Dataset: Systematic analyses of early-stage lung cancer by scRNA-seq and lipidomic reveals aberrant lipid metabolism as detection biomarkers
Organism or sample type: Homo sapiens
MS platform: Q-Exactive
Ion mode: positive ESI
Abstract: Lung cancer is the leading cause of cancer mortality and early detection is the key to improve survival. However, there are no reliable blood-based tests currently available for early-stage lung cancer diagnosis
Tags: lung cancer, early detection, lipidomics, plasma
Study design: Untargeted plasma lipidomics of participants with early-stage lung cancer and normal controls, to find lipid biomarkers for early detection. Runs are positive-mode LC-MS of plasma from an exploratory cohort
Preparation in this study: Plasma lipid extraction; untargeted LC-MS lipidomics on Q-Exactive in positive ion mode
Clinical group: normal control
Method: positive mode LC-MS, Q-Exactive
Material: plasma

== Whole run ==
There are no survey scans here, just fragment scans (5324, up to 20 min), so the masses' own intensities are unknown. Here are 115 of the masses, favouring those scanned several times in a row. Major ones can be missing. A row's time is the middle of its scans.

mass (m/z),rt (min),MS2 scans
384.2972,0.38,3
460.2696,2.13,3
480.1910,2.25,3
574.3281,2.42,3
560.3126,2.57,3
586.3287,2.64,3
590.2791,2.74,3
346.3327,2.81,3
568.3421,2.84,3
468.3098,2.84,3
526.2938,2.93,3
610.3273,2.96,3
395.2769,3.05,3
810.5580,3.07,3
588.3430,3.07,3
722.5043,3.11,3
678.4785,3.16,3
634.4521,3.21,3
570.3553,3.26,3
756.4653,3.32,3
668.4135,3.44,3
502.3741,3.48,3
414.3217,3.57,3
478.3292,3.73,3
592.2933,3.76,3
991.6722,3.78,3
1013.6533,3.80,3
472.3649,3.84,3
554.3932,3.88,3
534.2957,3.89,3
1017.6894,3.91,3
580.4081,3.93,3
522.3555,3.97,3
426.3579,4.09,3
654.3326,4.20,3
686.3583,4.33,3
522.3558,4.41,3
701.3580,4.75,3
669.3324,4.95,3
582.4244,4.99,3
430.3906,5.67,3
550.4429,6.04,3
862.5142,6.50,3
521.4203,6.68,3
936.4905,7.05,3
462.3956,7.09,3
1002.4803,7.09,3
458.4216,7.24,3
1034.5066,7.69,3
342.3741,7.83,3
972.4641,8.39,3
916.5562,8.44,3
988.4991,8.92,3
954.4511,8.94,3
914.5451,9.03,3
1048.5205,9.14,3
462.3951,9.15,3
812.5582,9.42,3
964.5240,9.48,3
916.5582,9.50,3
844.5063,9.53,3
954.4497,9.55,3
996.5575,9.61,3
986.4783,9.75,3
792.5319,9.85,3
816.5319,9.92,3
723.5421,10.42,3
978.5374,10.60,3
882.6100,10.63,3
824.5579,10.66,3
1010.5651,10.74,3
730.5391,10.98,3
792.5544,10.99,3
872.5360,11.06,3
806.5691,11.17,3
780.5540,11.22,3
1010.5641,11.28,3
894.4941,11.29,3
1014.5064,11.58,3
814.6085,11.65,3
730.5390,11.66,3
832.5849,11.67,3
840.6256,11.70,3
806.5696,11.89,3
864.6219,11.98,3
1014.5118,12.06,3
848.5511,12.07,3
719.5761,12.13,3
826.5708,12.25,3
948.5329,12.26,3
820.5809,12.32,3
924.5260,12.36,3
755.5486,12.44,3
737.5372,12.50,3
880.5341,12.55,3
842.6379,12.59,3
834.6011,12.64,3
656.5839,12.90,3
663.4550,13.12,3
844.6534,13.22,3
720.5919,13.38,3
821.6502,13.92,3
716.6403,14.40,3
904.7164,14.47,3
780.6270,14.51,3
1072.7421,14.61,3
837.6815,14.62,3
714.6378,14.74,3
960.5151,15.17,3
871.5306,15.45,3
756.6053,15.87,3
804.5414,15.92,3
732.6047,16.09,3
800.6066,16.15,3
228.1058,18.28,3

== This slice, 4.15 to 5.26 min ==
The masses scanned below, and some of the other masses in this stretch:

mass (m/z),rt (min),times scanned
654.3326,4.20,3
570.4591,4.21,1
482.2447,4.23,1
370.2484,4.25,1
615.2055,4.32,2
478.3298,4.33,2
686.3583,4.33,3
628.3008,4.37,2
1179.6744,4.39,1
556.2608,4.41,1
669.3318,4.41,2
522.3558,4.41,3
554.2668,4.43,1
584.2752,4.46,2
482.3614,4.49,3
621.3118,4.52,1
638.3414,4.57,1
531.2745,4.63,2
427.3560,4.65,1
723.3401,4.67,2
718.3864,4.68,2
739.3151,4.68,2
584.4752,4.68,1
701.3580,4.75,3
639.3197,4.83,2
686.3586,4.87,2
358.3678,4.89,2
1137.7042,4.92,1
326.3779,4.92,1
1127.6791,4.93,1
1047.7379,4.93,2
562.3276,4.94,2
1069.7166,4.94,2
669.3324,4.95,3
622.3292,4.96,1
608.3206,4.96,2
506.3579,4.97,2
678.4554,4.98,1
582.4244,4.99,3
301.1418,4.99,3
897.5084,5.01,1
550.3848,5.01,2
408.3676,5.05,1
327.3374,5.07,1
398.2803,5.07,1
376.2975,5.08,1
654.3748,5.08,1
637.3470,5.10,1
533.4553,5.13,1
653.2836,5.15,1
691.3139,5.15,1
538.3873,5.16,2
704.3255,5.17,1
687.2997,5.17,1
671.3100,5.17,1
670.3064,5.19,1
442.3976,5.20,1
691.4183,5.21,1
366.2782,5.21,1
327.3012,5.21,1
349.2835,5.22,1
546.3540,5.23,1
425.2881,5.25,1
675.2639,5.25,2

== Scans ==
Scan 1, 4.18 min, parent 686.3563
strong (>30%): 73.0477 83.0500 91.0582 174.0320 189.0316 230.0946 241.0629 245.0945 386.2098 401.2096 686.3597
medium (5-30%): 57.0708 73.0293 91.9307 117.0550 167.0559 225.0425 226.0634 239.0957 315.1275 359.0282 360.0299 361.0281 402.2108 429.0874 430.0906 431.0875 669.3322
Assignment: Ion formula probably C34H58NO9P2+. A better scan would help confirm this.
Assigned peaks:
  57.0708: C4H9+
  73.0293: C3H5O2+
  83.0500: C5H7O+
  117.0550: C5H9O3+
  167.0559: C5H11O6+
  174.0320: C6H9NO3P+
  189.0316: C7H10O4P+
  225.0425: C10H9O6+
  226.0634: C10H13NO3P+
  230.0946: C10H17NO3P+
  241.0629: C11H14O4P+
  245.0945: C11H18O4P+
  386.2098: C19H33NO5P+
  401.2096: C20H34O6P+
  429.0874: C18H23O8P2+
  669.3322: C34H55O9P2+ loss of NH3
  686.3597: C34H58NO9P2+ (precursor)

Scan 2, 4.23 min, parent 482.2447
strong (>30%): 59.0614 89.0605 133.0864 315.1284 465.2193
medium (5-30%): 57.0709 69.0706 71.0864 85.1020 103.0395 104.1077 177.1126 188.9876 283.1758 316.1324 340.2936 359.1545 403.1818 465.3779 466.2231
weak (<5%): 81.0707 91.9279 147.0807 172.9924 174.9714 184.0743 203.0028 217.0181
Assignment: Ion formula probably C23H42Cl2NO5+.
Assigned peaks:
  57.0709: C4H9+
  69.0706: C5H9+
  71.0864: C5H11+
  85.1020: C6H13+
  103.0395: C4H7O3+
  147.0807: C10H11O+
  174.9714: C7H5Cl2O+
  188.9876: C8H7Cl2O+
  403.1818: C21H33Cl2O3+
  465.2193: C23H39Cl2O5+ loss of NH3
Ranked candidates for C23H38Cl2O5 [M+NH4]+:
  CCCCCCCCCc1cc(Cl)c(OCCOCCOCCOCCO)c(Cl)c1 (in silico) 0.16
  not listed 0.84

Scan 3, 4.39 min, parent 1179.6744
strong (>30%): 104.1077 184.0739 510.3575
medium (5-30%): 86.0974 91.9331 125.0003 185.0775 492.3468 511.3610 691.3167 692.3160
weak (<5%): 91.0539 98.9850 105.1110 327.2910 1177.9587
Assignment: By mass alone: 104.1077 C5H14NO+, 86.0974 C5H12N+. Often a marker: 104.1077 (choline); isomers are possible.

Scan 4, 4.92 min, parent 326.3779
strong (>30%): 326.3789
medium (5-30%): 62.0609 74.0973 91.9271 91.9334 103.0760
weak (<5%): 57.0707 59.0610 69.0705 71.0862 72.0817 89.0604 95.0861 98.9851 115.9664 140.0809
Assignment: By mass alone: 95.0861 C7H11+, 89.0604 C4H9O2+, 74.0973 C4H12N+, 72.0817 C4H10N+, 71.0862 C5H11+, 69.0705 C5H9+, 62.0609 C2H8NO+, 59.0610 C2H7N2+, 57.0707 C4H9+. Often a marker: 89.0604 (polyethylene glycol unit); isomers are possible.

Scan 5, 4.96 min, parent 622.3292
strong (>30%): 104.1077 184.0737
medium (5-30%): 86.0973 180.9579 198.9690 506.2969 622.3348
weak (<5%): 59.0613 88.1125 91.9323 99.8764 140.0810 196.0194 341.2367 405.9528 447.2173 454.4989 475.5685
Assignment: By mass alone: 104.1077 C5H14NO+, 86.0973 C5H12N+. Often a marker: 104.1077 (choline); isomers are possible.

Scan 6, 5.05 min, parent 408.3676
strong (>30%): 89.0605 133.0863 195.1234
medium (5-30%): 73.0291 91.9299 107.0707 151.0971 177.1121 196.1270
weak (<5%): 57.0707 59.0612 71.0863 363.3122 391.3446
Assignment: Tentatively 2-[2-[2-(2-tetradecoxyethoxy)ethoxy]ethoxy]ethanol, CCCCCCCCCCCCCCOCCOCCOCCOCCO or a related isomer (C22H46O5, [M+NH4]+).
Assigned peaks:
  73.0291: C3H5O2+
  107.0707: C4H11O3+
  151.0971: C6H15O4+
  195.1234: C8H19O5+

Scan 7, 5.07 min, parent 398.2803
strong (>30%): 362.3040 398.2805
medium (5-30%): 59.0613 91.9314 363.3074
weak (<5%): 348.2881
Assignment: Losses from the precursor: HCl to 362.3040. By mass alone: 59.0613 C2H7N2+.

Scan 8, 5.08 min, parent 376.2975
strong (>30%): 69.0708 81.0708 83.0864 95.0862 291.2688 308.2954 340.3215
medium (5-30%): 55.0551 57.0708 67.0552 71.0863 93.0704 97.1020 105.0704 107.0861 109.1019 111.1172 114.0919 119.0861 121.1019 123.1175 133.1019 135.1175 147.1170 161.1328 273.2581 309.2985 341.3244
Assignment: Losses from the precursor: HCl to 340.3215. By mass alone: 135.1175 C10H15+, 133.1019 C10H13+, 123.1175 C9H15+, 121.1019 C9H13+, 119.0861 C9H11+, 111.1172 C8H15+, 109.1019 C8H13+, 107.0861 C8H11+, 105.0704 C8H9+, 97.1020 C7H13+, 95.0862 C7H11+, 93.0704 C7H9+, 83.0864 C6H11+, 81.0708 C6H9+, 71.0863 C5H11+, 69.0708 C5H9+, 67.0552 C5H7+, 57.0708 C4H9+, 55.0551 C4H7+.

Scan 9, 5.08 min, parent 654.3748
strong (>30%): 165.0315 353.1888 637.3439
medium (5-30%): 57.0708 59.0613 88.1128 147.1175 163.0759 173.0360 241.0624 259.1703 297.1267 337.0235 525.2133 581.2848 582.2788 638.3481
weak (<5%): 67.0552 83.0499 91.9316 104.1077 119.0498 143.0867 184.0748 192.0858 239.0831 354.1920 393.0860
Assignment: By mass alone: 147.1175 C11H15+, 88.1128 C5H14N+, 59.0613 C2H7N2+, 57.0708 C4H9+.

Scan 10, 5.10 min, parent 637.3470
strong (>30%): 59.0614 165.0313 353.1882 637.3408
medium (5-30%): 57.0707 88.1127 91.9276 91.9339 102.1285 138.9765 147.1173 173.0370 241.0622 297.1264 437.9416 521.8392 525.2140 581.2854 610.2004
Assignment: Losses from the precursor: C4H8 to 581.2854. By mass alone: 147.1173 C11H15+, 102.1285 C6H16N+, 88.1127 C5H14N+, 59.0614 C2H7N2+, 57.0707 C4H9+.

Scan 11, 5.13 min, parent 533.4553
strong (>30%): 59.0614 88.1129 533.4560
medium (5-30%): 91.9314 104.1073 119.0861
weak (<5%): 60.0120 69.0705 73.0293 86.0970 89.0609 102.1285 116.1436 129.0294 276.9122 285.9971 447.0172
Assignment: Composition C32H62NaO4+; not identified further. This ion alone may not settle the call. Some main peaks are unassigned, so the spectrum may be mixed.

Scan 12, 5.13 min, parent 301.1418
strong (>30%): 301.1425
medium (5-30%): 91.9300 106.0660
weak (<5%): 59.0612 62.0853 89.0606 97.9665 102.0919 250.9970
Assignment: By mass alone: 106.0660 C7H8N+, 89.0606 C4H9O2+, 59.0612 C2H7N2+. Often a marker: 89.0606 (polyethylene glycol unit); isomers are possible.

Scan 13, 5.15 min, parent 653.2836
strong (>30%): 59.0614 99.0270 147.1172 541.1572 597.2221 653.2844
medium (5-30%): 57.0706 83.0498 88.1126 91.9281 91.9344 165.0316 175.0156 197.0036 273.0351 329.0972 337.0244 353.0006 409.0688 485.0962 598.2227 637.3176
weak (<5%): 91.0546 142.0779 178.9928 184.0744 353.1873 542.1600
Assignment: Losses from the precursor: C4H8 to 597.2221. By mass alone: 88.1126 C5H14N+, 59.0614 C2H7N2+, 57.0706 C4H9+.

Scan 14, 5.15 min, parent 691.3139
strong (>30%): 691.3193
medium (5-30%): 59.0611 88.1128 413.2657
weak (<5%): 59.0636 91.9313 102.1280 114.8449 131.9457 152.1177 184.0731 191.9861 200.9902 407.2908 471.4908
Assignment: Ion formula probably C34H54NaO9P2+. This ion alone may not settle the call.

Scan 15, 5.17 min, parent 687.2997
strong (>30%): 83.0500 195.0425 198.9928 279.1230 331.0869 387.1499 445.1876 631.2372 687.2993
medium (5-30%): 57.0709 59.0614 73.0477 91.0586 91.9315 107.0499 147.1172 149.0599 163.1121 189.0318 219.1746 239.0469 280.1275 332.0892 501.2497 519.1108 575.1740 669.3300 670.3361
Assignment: Losses from the precursor: C4H8 to 631.2372. By mass alone: 59.0614 C2H7N2+, 57.0709 C4H9+.

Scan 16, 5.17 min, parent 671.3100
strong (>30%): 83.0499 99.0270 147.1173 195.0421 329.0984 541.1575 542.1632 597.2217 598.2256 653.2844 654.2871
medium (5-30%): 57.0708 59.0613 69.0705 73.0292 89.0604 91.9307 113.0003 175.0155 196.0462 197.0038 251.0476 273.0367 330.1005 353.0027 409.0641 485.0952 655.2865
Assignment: Losses from the precursor: NH3 to 654.2871. By mass alone: 147.1173 C11H15+, 89.0604 C4H9O2+, 73.0292 C3H5O2+, 69.0705 C5H9+, 59.0613 C2H7N2+, 57.0708 C4H9+. Ranked ion formulas (unconfirmed): C34H47N4O8S+, score 0.09.

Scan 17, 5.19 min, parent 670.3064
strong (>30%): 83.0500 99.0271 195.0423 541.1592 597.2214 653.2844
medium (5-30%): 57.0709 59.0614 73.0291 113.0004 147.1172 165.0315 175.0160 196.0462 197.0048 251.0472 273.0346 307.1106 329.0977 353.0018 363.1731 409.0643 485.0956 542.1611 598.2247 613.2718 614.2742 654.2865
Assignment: Losses from the precursor: NH3 to 653.2844. By mass alone: 73.0291 C3H5O2+, 59.0614 C2H7N2+, 57.0709 C4H9+.

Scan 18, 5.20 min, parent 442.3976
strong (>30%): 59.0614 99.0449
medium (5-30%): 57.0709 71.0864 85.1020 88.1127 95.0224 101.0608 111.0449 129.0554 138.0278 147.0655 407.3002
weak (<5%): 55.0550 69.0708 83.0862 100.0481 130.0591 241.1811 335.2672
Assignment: Ion formula probably C27H53O4+. What was isolated is the M+1 isotope of that ion.

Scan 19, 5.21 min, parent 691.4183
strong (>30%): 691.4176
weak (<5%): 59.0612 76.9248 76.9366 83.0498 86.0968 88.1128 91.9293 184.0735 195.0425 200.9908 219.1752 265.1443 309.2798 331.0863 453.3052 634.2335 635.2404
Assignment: By mass alone: 88.1128 C5H14N+, 86.0968 C5H12N+, 59.0612 C2H7N2+.

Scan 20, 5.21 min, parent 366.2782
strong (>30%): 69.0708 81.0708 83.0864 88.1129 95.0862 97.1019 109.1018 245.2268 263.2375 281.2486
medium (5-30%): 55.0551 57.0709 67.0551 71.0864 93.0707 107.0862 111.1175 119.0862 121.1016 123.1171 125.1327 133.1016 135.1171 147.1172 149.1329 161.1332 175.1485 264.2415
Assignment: Composition C19H41ClNO3+; not identified further. This ion alone may not settle the call.
Assigned peaks:
  55.0551: C4H7+
  57.0709: C4H9+
  67.0551: C5H7+
  69.0708: C5H9+
  71.0864: C5H11+
  81.0708: C6H9+
  83.0864: C6H11+
  93.0707: C7H9+
  95.0862: C7H11+
  97.1019: C7H13+
  107.0862: C8H11+
  109.1018: C8H13+
  111.1175: C8H15+
  119.0862: C9H11+
  121.1016: C9H13+
  123.1171: C9H15+
  125.1327: C9H17+
  133.1016: C10H13+
  135.1171: C10H15+
  147.1172: C11H15+
  149.1329: C11H17+
  161.1332: C12H17+
  175.1485: C13H19+

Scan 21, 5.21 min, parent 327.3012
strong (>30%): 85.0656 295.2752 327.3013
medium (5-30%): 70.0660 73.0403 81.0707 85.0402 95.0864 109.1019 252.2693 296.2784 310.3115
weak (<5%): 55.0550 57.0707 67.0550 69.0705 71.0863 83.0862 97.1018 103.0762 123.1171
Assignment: Likely formula C19H38N2O2 ([M+H]+, ion C19H39N2O2+).
Assigned peaks:
  55.0550: C4H7+
  69.0705: C5H9+
  70.0660: C4H8N+
  73.0403: C2H5N2O+
  81.0707: C6H9+
  83.0862: C6H11+
  85.0402: C3H5N2O+
  85.0656: C5H9O+
  95.0864: C7H11+
  97.1018: C7H13+
  109.1019: C8H13+
  252.2693: C17H34N+ loss of C2H5NO2
  295.2752: C18H35N2O+ loss of CH4O
  327.3013: C19H39N2O2+ (precursor)

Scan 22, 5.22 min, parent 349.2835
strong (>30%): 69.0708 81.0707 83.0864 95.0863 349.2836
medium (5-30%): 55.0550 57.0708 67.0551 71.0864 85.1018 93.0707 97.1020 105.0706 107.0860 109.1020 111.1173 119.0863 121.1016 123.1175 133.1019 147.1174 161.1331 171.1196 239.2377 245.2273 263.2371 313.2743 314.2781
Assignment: Appears at about the same time as scan 21, and together they fit one molecule, C19H38N2O2, as [M+H]+ there and [M+Na]+ here. That would make the ion C19H38N2NaO2+.
Assigned peaks:
  55.0550: C4H7+
  57.0708: C4H9+
  67.0551: C5H7+
  69.0708: C5H9+
  71.0864: C5H11+
  81.0707: C6H9+
  83.0864: C6H11+
  85.1018: C6H13+
  93.0707: C7H9+
  95.0863: C7H11+
  97.1020: C7H13+
  105.0706: C8H9+
  107.0860: C8H11+
  109.1020: C8H13+
  111.1173: C8H15+
  119.0863: C9H11+
  121.1016: C9H13+
  123.1175: C9H15+
  133.1019: C10H13+
  147.1174: C11H15+
  161.1331: C12H17+
  239.2377: C16H31O+
  349.2836: C19H38N2NaO2+ (precursor)

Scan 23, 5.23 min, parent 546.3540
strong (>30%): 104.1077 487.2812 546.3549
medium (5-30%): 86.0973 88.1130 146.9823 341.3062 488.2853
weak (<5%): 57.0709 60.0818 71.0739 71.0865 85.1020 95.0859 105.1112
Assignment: Likely formula C26H54NO7P ([M+Na]+, ion C26H54NNaO7P+). Class: Glycerophospholipids.
Assigned peaks:
  86.0973: C5H12N+
  88.1130: C5H14N+
  104.1077: C5H14NO+
  146.9823: C2H5NaO4P+
  341.3062: C21H41O3+
  487.2812: C23H45NaO7P+ loss of C3H9N
  546.3549: C26H54NNaO7P+ (precursor)

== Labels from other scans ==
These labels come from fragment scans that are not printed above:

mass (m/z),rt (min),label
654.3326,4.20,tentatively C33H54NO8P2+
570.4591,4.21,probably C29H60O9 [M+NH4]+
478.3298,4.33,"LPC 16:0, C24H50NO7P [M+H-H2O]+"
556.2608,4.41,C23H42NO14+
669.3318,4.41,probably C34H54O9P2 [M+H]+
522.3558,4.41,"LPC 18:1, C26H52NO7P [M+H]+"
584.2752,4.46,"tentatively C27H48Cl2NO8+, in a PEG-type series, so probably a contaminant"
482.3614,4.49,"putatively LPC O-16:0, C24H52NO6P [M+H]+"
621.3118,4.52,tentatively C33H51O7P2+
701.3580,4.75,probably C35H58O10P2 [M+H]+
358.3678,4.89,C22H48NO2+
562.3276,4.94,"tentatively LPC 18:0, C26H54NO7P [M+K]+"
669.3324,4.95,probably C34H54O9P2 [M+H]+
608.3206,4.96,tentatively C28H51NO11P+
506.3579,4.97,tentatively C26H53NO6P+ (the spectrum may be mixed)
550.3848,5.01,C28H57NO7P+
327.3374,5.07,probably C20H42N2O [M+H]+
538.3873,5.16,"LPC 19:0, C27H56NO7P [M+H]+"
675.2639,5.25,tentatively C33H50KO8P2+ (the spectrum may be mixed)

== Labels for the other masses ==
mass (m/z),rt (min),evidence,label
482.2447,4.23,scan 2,"tentatively C23H42Cl2NO5+, in a PEG-type series, so probably a contaminant"
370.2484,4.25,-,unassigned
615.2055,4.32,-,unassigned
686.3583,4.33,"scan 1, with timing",probably [M+NH4]+ of the molecule that gives 669.3318 (C34H54O9P2)
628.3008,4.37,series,"probably a PEG-type polymer or detergent, one of a series with steps of C2H4O"
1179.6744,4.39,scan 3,unassigned
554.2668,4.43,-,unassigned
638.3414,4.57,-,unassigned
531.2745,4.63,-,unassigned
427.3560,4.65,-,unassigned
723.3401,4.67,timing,probably [M+Na]+ of the molecule that gives 701.3580 (C35H58O10P2)
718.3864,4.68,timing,probably [M+NH4]+ of the molecule that gives 701.3580 (C35H58O10P2)
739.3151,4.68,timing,probably [M+K]+ of the molecule that gives 701.3580 (C35H58O10P2)
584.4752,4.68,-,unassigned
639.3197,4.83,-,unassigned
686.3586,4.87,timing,probably [M+NH4]+ of the molecule that gives 669.3324 (C34H54O9P2)
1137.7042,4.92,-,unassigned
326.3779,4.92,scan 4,unassigned
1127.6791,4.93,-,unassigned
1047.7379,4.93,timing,probably [2M+H]+ of the molecule that gives 562.3276 (tentatively LPC 18:0)
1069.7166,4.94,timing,probably [2M+Na]+ of the molecule that gives 562.3276 (tentatively LPC 18:0)
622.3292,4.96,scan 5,unassigned
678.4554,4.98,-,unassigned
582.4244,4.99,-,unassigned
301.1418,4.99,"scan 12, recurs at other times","unassigned (perhaps background, or a peak's tail)"
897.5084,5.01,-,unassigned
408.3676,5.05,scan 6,"tentatively 2-[2-[2-(2-tetradecoxyethoxy)ethoxy]ethoxy]ethanol or an isomer, C22H46O5 [M+NH4]+, usually a lab contaminant"
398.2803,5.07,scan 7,unassigned
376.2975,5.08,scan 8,unassigned
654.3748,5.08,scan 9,unassigned
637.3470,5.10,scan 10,unassigned
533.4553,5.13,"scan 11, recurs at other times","probably C32H62NaO4+ (the spectrum may be mixed) (perhaps background, or a peak's tail)"
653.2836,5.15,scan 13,unassigned
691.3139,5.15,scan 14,tentatively C34H54NaO9P2+
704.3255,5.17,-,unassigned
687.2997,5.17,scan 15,unassigned
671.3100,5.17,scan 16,unassigned
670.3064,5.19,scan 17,unassigned
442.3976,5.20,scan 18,perhaps an isotope peak of C27H53O4+
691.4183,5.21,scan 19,unassigned
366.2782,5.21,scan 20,probably C19H41ClNO3+
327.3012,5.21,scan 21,probably C19H38N2O2 [M+H]+
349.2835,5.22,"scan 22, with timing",probably [M+Na]+ of the molecule that gives 327.3012 (C19H38N2O2)
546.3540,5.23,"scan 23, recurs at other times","probably C26H54NO7P [M+Na]+ (perhaps background, or a peak's tail)"
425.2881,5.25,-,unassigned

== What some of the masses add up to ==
- At 4.41 min, 2 masses probably come from one molecule, C34H54O9P2: 669.3318 [M+H]+ and 686.3583 [M+NH4]+.
- At 4.75 min, 4 masses probably come from one molecule, C35H58O10P2: 701.3580 [M+H]+, 723.3401 [M+Na]+, 718.3864 [M+NH4]+ and 739.3151 [M+K]+.
- At 4.94 min, 3 masses probably come from one molecule, tentatively LPC 18:0 (C26H54NO7P): 562.3276 [M+K]+, 1047.7379 [2M+H]+ and 1069.7166 [2M+Na]+.
- At 4.95 min, 2 masses probably come from one molecule, C34H54O9P2: 669.3324 [M+H]+ and 686.3586 [M+NH4]+.
- At 5.21 min, 2 masses probably come from one molecule, C19H38N2O2: 327.3012 [M+H]+ and 349.2835 [M+Na]+.